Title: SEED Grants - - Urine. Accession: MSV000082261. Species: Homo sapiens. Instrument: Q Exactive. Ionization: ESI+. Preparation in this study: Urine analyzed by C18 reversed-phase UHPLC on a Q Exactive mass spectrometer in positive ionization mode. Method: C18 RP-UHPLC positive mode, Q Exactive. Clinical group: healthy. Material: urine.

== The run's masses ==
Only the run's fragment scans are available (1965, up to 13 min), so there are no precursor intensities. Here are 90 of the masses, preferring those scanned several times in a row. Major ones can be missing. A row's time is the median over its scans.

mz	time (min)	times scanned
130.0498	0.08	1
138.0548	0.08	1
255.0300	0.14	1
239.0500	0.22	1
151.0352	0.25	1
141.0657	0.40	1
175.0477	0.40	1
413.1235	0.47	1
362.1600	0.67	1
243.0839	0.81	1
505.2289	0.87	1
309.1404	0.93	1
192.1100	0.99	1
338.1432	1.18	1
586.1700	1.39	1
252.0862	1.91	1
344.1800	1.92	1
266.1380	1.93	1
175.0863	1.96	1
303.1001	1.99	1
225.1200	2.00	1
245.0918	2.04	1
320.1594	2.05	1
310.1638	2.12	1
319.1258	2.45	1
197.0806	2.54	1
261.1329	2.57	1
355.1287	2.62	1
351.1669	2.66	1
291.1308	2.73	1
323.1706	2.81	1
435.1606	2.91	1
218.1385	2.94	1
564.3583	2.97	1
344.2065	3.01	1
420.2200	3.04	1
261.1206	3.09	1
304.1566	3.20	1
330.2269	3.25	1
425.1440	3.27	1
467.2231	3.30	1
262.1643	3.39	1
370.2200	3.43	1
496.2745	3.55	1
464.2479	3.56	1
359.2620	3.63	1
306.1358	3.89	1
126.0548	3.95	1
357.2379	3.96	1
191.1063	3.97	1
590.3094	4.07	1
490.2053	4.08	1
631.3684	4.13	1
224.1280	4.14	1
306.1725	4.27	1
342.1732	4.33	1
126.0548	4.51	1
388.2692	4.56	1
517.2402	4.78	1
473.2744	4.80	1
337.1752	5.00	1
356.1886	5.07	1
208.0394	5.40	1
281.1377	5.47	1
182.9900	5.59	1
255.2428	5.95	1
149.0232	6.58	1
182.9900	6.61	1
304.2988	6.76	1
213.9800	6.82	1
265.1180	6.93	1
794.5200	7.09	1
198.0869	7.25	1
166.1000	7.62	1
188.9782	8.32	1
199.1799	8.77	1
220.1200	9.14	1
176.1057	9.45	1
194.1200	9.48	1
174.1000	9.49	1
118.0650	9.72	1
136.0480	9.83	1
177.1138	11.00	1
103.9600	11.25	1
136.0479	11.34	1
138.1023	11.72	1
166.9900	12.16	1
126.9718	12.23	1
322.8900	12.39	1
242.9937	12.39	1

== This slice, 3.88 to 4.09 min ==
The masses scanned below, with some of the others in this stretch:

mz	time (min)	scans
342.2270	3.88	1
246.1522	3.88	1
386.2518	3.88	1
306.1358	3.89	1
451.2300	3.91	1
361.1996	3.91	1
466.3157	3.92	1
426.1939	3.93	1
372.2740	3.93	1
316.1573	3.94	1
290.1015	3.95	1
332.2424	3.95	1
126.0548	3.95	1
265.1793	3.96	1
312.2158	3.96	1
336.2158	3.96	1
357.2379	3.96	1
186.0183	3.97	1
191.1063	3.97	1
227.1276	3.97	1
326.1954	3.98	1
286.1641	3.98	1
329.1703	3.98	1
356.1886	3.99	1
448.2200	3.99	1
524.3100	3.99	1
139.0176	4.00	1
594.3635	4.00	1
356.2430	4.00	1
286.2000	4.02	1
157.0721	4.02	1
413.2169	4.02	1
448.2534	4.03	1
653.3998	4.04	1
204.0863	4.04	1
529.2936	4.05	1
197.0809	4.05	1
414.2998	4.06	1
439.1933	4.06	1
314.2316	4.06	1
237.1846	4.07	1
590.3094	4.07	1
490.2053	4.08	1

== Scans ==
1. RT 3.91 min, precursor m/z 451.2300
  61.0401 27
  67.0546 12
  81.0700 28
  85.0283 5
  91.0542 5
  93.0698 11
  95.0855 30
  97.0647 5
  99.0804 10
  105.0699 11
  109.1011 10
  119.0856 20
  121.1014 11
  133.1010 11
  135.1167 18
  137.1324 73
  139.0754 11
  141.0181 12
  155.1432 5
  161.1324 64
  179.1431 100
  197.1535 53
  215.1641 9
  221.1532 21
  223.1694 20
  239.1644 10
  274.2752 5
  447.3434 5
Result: Fragments with one fitting formula: 161.1324 C12H17+, 137.1324 C10H17+, 135.1167 C10H15+, 133.1010 C10H13+, 121.1014 C9H13+, 119.0856 C9H11+, 109.1011 C8H13+, 105.0699 C8H9+, 99.0804 C6H11O+, 95.0855 C7H11+, 93.0698 C7H9+, 85.0283 C4H5O2+, 81.0700 C6H9+, 67.0546 C5H7+. Ranked ion formulas (unconfirmed): C22H36NaO8+, score 0.17; C24H35O8+, score 0.12.

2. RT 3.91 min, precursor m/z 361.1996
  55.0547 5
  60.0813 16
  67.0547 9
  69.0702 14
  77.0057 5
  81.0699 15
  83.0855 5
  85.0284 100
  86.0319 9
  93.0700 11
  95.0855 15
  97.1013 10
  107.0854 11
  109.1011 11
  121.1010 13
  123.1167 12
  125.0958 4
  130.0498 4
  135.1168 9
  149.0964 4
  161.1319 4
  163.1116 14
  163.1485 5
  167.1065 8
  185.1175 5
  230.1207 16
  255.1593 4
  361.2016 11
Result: Ion formula probably C21H29O5+. Estimated probability 0.59.
Peak formulas, by exact mass: 55.0547 C4H7+; 67.0547 C5H7+; 69.0702 C5H9+; 81.0699 C6H9+; 83.0855 C6H11+; 85.0284 C4H5O2+; 93.0700 C7H9+; 95.0855 C7H11+; 97.1013 C7H13+; 107.0854 C8H11+; 109.1011 C8H13+; 121.1010 C9H13+; 123.1167 C9H15+; 125.0958 C8H13O+; 135.1168 C10H15+; 149.0964 C10H13O+; 161.1319 C12H17+; 163.1116 C11H15O+; 163.1485 C12H19+; 167.1065 C10H15O2+; 185.1175 C10H17O3+; 255.1593 C14H23O4+; 361.2016 C21H29O5+ (precursor)

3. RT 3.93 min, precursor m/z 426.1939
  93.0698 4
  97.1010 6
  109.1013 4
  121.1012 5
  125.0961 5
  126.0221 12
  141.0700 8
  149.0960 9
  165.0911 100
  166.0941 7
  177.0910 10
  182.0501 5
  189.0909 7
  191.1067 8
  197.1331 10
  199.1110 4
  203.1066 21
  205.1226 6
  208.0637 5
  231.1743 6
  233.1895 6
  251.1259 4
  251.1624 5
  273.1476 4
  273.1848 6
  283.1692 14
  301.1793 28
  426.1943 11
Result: Ion C21H32NO6S+, likely [M+H]+ of C21H31NO6S; structure open. Estimated probability 0.81.
Peak formulas, by exact mass: 93.0698 C7H9+; 97.1010 C7H13+; 109.1013 C8H13+; 121.1012 C9H13+; 125.0961 C8H13O+; 126.0221 C2H8NO3S+; 141.0700 C11H9+; 149.0960 C10H13O+; 165.0911 C10H13O2+; 177.0910 C11H13O2+; 189.0909 C12H13O2+; 191.1067 C12H15O2+; 197.1331 C15H17+; 203.1066 C13H15O2+; 205.1226 C13H17O2+; 208.0637 C7H14NO4S+; 231.1743 C16H23O+; 233.1895 C16H25O+; 273.1476 C17H21O3+; 273.1848 C18H25O2+; 283.1692 C19H23O2+; 301.1793 C19H25O3+; 426.1943 C21H32NO6S+ (precursor)

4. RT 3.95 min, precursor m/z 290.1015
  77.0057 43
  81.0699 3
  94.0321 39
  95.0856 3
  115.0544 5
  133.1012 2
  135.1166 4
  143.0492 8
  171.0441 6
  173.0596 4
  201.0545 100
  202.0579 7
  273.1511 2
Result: Ion formula probably C15H16NO5+. Estimated probability 0.75.
Peak formulas, by exact mass: 115.0544 C9H7+; 143.0492 C10H7O+; 171.0441 C11H7O2+; 201.0545 C12H9O3+ (C3H7NO2 lost)

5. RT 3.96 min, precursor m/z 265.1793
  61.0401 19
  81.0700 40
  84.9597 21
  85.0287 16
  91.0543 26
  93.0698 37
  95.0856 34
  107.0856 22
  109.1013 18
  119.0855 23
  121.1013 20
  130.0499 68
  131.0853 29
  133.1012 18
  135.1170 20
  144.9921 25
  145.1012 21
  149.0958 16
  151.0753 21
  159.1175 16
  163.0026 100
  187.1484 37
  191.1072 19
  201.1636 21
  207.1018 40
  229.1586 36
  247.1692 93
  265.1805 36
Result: Composition C16H25O3+; not identified further. Estimated probability 0.94.
Peak formulas, by exact mass: 81.0700 C6H9+; 85.0287 C4H5O2+; 91.0543 C7H7+; 93.0698 C7H9+; 95.0856 C7H11+; 107.0856 C8H11+; 109.1013 C8H13+; 119.0855 C9H11+; 121.1013 C9H13+; 131.0853 C10H11+; 133.1012 C10H13+; 135.1170 C10H15+; 145.1012 C11H13+; 149.0958 C10H13O+; 151.0753 C9H11O2+; 159.1175 C12H15+; 187.1484 C14H19+ (C2H6O3 lost); 191.1072 C12H15O2+ (C4H10O lost); 201.1636 C15H21+ (CH2O2 + H2O lost); 207.1018 C12H15O3+ (C4H10 lost); 229.1586 C16H21O+ (2 H2O lost); 247.1692 C16H23O2+ (H2O lost); 265.1805 C16H25O3+ (precursor)

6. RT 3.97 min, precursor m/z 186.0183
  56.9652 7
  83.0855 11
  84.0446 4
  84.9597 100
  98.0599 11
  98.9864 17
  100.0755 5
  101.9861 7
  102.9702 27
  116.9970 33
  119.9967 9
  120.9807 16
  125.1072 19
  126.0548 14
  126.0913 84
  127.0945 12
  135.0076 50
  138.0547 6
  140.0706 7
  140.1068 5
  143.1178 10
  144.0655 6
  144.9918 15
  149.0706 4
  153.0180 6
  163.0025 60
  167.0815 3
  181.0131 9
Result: Unknown.

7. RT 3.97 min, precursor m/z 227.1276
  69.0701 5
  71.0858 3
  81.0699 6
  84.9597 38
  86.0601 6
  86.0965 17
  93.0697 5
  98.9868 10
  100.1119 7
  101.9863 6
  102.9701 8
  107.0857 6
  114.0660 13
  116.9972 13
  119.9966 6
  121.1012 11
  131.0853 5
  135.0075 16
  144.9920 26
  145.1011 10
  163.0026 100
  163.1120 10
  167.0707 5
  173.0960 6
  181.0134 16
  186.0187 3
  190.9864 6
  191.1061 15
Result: Losses from the precursor: 2 H2O to 191.1061. Fragments with one fitting formula: 163.1120 C11H15O+, 121.1012 C9H13+, 107.0857 C8H11+, 86.0965 C5H12N+, 81.0699 C6H9+, 69.0701 C5H9+. Often a marker: 86.0965 (leucine or isoleucine immonium); isomers are possible.

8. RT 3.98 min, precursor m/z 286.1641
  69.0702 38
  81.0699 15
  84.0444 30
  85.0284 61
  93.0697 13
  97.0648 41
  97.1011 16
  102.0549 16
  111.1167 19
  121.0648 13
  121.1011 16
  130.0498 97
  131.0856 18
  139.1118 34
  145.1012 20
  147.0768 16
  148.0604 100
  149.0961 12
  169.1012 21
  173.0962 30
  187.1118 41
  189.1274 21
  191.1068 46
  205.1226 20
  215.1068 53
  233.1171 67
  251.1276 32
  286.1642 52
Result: A weak lead: FA 9:1 amide of glutamic acid, C14H23NO5, [M+H]+. Estimated probability 0.64.
Peak formulas, by exact mass: 69.0702 C5H9+; 81.0699 C6H9+; 84.0444 C4H6NO+; 85.0284 C4H5O2+; 93.0697 C7H9+; 97.0648 C6H9O+; 97.1011 C7H13+; 102.0549 C4H8NO2+; 111.1167 C8H15+; 121.0648 C8H9O+; 121.1011 C9H13+; 130.0498 C5H8NO3+; 131.0856 C10H11+; 139.1118 C9H15O+; 145.1012 C11H13+; 148.0604 C5H10NO4+; 149.0961 C10H13O+; 169.1012 C13H13+; 173.0962 C12H13O+; 187.1118 C13H15O+; 189.1274 C13H17O+; 191.1068 C12H15O2+; 205.1226 C13H17O2+; 215.1068 C14H15O2+; 233.1171 C14H17O3+ (2 H2O + NH3 lost); 251.1276 C14H19O4+ (H2O + NH3 lost); 286.1642 C14H24NO5+ (precursor)

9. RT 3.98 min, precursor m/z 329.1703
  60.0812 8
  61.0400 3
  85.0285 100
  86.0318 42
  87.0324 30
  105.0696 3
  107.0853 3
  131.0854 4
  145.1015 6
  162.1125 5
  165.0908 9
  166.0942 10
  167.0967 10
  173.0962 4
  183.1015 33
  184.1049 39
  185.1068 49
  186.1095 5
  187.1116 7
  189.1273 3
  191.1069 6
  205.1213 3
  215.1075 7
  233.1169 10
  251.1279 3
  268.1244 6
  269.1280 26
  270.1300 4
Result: Fragments with one fitting formula: 145.1015 C11H13+, 85.0285 C4H5O2+, 60.0812 C3H10N+. Often a marker: 85.0285 (the acylcarnitine marker); isomers are possible.

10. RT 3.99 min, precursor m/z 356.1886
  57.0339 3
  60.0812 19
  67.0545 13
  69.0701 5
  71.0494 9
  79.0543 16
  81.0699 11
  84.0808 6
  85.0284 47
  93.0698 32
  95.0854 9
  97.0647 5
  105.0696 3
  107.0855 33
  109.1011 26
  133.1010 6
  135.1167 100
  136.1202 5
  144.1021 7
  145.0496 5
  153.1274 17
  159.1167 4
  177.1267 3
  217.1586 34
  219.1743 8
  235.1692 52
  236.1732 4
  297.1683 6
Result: Ranked ion formulas (unconfirmed): C18H30NO4S+, score 0.82. If right, neutral C18H29NO4S, [M+H]+. If C18H30NO4S+: peaks explained: 235.1692 C15H23O2+, 219.1743 C15H23O+, 217.1586 C15H21O+, 159.1167 C12H15+, 153.1274 C10H17O+, 145.0496 C6H9O4+, 144.1021 C7H14NO2+, 135.1167 C10H15+, 133.1010 C10H13+, 109.1011 C8H13+, 107.0855 C8H11+, 97.0647 C6H9O+, 95.0854 C7H11+, 93.0698 C7H9+, 85.0284 C4H5O2+, 84.0808 C5H10N+, 81.0699 C6H9+, 79.0543 C6H7+, 71.0494 C4H7O+, 69.0701 C5H9+, 67.0545 C5H7+, 60.0812 C3H10N+.

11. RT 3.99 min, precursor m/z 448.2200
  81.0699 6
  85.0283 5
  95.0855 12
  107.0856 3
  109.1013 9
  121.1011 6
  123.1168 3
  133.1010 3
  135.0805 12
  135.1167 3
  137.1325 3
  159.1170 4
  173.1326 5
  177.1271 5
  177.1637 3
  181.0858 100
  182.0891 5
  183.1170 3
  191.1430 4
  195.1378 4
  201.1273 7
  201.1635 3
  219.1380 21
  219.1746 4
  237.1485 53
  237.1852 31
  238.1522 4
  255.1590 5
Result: Ion formula probably C20H34NO10+. Estimated probability 0.54.
Peak formulas, by exact mass: 81.0699 C6H9+; 85.0283 C4H5O2+; 95.0855 C7H11+; 109.1013 C8H13+; 121.1011 C9H13+; 135.0805 C9H11O+; 173.1326 C13H17+; 177.1271 C12H17O+; 181.0858 C10H13O3+; 191.1430 C13H19O+; 201.1273 C14H17O+; 219.1380 C14H19O2+; 237.1485 C14H21O3+; 237.1852 C15H25O2+; 255.1590 C14H23O4+

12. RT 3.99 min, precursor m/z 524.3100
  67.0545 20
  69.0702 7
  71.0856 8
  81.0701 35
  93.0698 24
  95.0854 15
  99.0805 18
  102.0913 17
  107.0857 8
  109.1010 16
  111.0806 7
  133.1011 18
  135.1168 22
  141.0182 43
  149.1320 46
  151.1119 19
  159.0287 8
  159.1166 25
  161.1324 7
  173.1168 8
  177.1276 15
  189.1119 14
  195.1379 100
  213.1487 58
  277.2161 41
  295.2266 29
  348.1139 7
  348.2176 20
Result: Fragments with one fitting formula: 161.1324 C12H17+, 159.1166 C12H15+, 151.1119 C10H15O+, 149.1320 C11H17+, 135.1168 C10H15+, 133.1011 C10H13+, 111.0806 C7H11O+, 109.1010 C8H13+, 107.0857 C8H11+, 102.0913 C5H12NO+, 99.0805 C6H11O+, 95.0854 C7H11+, 93.0698 C7H9+, 81.0701 C6H9+, 71.0856 C5H11+, 69.0702 C5H9+, 67.0545 C5H7+.

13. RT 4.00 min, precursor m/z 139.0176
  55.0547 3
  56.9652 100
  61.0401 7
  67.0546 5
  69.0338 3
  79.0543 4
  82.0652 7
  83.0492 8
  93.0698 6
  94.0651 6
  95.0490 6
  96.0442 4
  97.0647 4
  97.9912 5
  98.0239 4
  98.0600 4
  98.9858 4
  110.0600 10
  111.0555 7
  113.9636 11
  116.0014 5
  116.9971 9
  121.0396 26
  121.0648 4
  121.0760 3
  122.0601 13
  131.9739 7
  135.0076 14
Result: Unassigned.

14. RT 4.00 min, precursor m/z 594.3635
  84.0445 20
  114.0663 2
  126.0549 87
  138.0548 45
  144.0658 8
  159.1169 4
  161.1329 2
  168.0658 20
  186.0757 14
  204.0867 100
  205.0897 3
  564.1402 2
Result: [M+H]+ of C32H51NO9; a weak lead is CC(=O)NC1C(OC2C=C3CC(O)CCC3(C)C3CCC4(C)C(C(C)CCC(=O)O)CCC4C23)OC(CO)C(O)C1O or something close to it. Estimated probability 0.51.
Structure candidates, most likely first: CC(=O)NC1C(OC2C=C3CC(O)CCC3(C)C3CCC4(C)C(C(C)CCC(=O)O)CCC4C23)OC(CO)C(O)C1O as [M+H]+, p=34%; CC(=O)NC1C(OC2CCC3(C)C(C2)C(O)C(O)C2C4CCC(C(C)CCC(=O)O)C4(C)CCC23)OC(CO)C(O)C1O as [M+H-H2O]+, p=8%; not listed, p=58%
Peak formulas, by exact mass: 84.0445 C4H6NO+; 126.0549 C6H8NO2+; 138.0548 C7H8NO2+; 144.0658 C6H10NO3+; 168.0658 C8H10NO3+; 186.0757 C8H12NO4+; 204.0867 C8H14NO5+

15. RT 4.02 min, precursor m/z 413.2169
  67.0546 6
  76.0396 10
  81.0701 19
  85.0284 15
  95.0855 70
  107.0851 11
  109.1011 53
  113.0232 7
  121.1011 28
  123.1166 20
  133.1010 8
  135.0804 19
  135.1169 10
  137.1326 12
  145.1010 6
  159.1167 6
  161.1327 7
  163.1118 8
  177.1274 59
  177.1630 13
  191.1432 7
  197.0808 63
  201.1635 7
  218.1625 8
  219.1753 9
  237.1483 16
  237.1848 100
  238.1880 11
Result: Ion C21H33O8+, likely [M+H]+ of C21H32O8; structure open. Estimated probability 0.81.
Peak formulas, by exact mass: 67.0546 C5H7+; 81.0701 C6H9+; 85.0284 C4H5O2+; 95.0855 C7H11+; 107.0851 C8H11+; 109.1011 C8H13+; 113.0232 C5H5O3+; 121.1011 C9H13+; 123.1166 C9H15+; 133.1010 C10H13+; 135.0804 C9H11O+; 135.1169 C10H15+; 137.1326 C10H17+; 145.1010 C11H13+; 159.1167 C12H15+; 161.1327 C12H17+; 163.1118 C11H15O+; 177.1274 C12H17O+; 177.1630 C13H21+; 191.1432 C13H19O+; 197.0808 C10H13O4+; 201.1635 C15H21+; 237.1483 C14H21O3+; 237.1848 C15H25O2+

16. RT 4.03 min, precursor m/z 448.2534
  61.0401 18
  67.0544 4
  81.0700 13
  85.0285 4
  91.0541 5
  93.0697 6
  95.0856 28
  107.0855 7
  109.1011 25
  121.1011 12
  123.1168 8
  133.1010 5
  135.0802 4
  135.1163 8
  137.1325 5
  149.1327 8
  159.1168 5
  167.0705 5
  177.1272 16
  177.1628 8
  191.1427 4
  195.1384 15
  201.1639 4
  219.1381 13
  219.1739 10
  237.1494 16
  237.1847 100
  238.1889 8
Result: Ion C21H38NO9+, likely [M+NH4]+ of C21H34O9; structure open. Estimated probability 0.81.
Peak formulas, by exact mass: 81.0700 C6H9+; 85.0285 C4H5O2+; 91.0541 C7H7+; 93.0697 C7H9+; 95.0856 C7H11+; 107.0855 C8H11+; 109.1011 C8H13+; 121.1011 C9H13+; 123.1168 C9H15+; 133.1010 C10H13+; 135.1163 C10H15+; 137.1325 C10H17+; 149.1327 C11H17+; 159.1168 C12H15+; 167.0705 C9H11O3+; 177.1272 C12H17O+; 177.1628 C13H21+; 191.1427 C13H19O+; 195.1384 C12H19O2+; 201.1639 C15H21+; 219.1381 C14H19O2+; 219.1739 C15H23O+; 237.1494 C14H21O3+; 237.1847 C15H25O2+

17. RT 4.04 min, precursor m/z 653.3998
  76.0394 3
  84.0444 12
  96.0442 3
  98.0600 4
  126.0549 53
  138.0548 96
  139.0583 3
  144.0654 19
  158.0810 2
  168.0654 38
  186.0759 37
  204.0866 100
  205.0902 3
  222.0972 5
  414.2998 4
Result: [M+H]+ of C34H56N2O10; a weak lead is CC(=O)NC1C(OC2CCC3(C)C(C2)CC(O)C2C3CCC3(C)C(C(C)CCC(=O)NCC(=O)O)CCC23)OC(CO)C(O)C1O or something close to it. Estimated probability 0.51. Likely class: Steroids and steroid derivatives.
Peak formulas, by exact mass: 84.0444 C4H6NO+; 98.0600 C5H8NO+; 126.0549 C6H8NO2+; 138.0548 C7H8NO2+; 144.0654 C6H10NO3+; 168.0654 C8H10NO3+; 186.0759 C8H12NO4+; 204.0866 C8H14NO5+; 222.0972 C8H16NO6+

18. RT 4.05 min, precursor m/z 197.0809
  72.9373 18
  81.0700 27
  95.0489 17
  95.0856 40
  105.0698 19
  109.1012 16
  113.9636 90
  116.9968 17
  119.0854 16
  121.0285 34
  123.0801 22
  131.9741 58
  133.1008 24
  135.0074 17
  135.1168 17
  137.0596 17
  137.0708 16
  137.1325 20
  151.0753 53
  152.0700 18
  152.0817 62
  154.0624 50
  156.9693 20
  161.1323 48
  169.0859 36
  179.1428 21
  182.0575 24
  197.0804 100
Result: Ion C10H13O4+, likely [M+H]+ of C10H12O4; structure open. Estimated probability 0.86.
Peak formulas, by exact mass: 81.0700 C6H9+; 95.0489 C6H7O+; 95.0856 C7H11+; 105.0698 C8H9+ (C2H4O4 lost); 109.1012 C8H13+ (C2O4 lost); 119.0854 C9H11+ (CH2O4 lost); 121.0285 C7H5O2+ (C3H8O2 lost); 123.0801 C8H11O+ (C2H2O3 lost); 137.0596 C8H9O2+ (C2H4O2 lost); 151.0753 C9H11O2+ (CH2O2 lost); 154.0624 C8H10O3+•; 169.0859 C9H13O3+ (CO lost); 182.0575 C9H10O4+•; 197.0804 C10H13O4+ (precursor)

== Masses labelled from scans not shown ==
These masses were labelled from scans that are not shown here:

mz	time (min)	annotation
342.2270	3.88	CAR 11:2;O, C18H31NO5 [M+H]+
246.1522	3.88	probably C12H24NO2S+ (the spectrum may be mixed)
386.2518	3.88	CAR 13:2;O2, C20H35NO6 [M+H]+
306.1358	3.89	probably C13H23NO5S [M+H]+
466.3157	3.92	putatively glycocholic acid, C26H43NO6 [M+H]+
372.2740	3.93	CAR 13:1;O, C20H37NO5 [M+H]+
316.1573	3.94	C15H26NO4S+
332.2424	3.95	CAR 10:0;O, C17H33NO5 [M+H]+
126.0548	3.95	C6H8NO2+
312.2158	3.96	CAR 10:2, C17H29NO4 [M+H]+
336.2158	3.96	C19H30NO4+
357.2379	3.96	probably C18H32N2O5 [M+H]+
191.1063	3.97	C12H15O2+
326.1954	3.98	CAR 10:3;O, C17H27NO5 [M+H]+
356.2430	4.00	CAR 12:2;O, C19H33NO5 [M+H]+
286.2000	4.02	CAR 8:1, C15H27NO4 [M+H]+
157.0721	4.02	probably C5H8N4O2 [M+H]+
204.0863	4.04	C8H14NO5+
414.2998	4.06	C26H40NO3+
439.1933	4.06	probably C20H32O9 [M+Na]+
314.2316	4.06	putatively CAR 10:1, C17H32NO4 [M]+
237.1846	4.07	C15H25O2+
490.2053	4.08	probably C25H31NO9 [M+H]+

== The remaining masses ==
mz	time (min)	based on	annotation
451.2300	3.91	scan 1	unassigned
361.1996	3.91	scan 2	tentatively C21H29O5+
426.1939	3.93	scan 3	probably C21H31NO6S [M+H]+
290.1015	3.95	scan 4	tentatively C15H16NO5+
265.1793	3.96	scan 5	C16H25O3+
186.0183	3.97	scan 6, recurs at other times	unassigned (perhaps background, or a peak's tail)
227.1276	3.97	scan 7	unassigned
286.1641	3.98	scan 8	tentatively FA 9:1 amide of glutamic acid, C14H23NO5 [M+H]+
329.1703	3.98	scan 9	unassigned
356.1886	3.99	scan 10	unassigned
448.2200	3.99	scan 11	tentatively C20H34NO10+
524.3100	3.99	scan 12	unassigned
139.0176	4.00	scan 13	unassigned
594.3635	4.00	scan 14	tentatively CC(=O)NC1C(OC2C=C3CC(O)CCC3(C)C3CCC4(C)C(C(C)CCC(=O)O)CCC4C23)OC(CO)C(O)C1O or an isomer, C32H51NO9 [M+H]+
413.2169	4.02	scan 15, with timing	probably [M+H-H2O]+ of the molecule that gives 448.2534 (C21H34O9)
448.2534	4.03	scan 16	probably C21H34O9 [M+NH4]+
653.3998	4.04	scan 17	tentatively CC(=O)NC1C(OC2CCC3(C)C(C2)CC(O)C2C3CCC3(C)C(C(C)CCC(=O)NCC(=O)O)CCC23)OC(CO)C(O)C1O or an isomer, C34H56N2O10 [M+H]+
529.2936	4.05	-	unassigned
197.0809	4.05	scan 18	probably C10H12O4 [M+H]+
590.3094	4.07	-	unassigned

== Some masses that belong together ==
- At 4.03 min, 2 masses probably come from one molecule, C21H34O9: 448.2534 [M+NH4]+ and 413.2169 [M+H-H2O]+.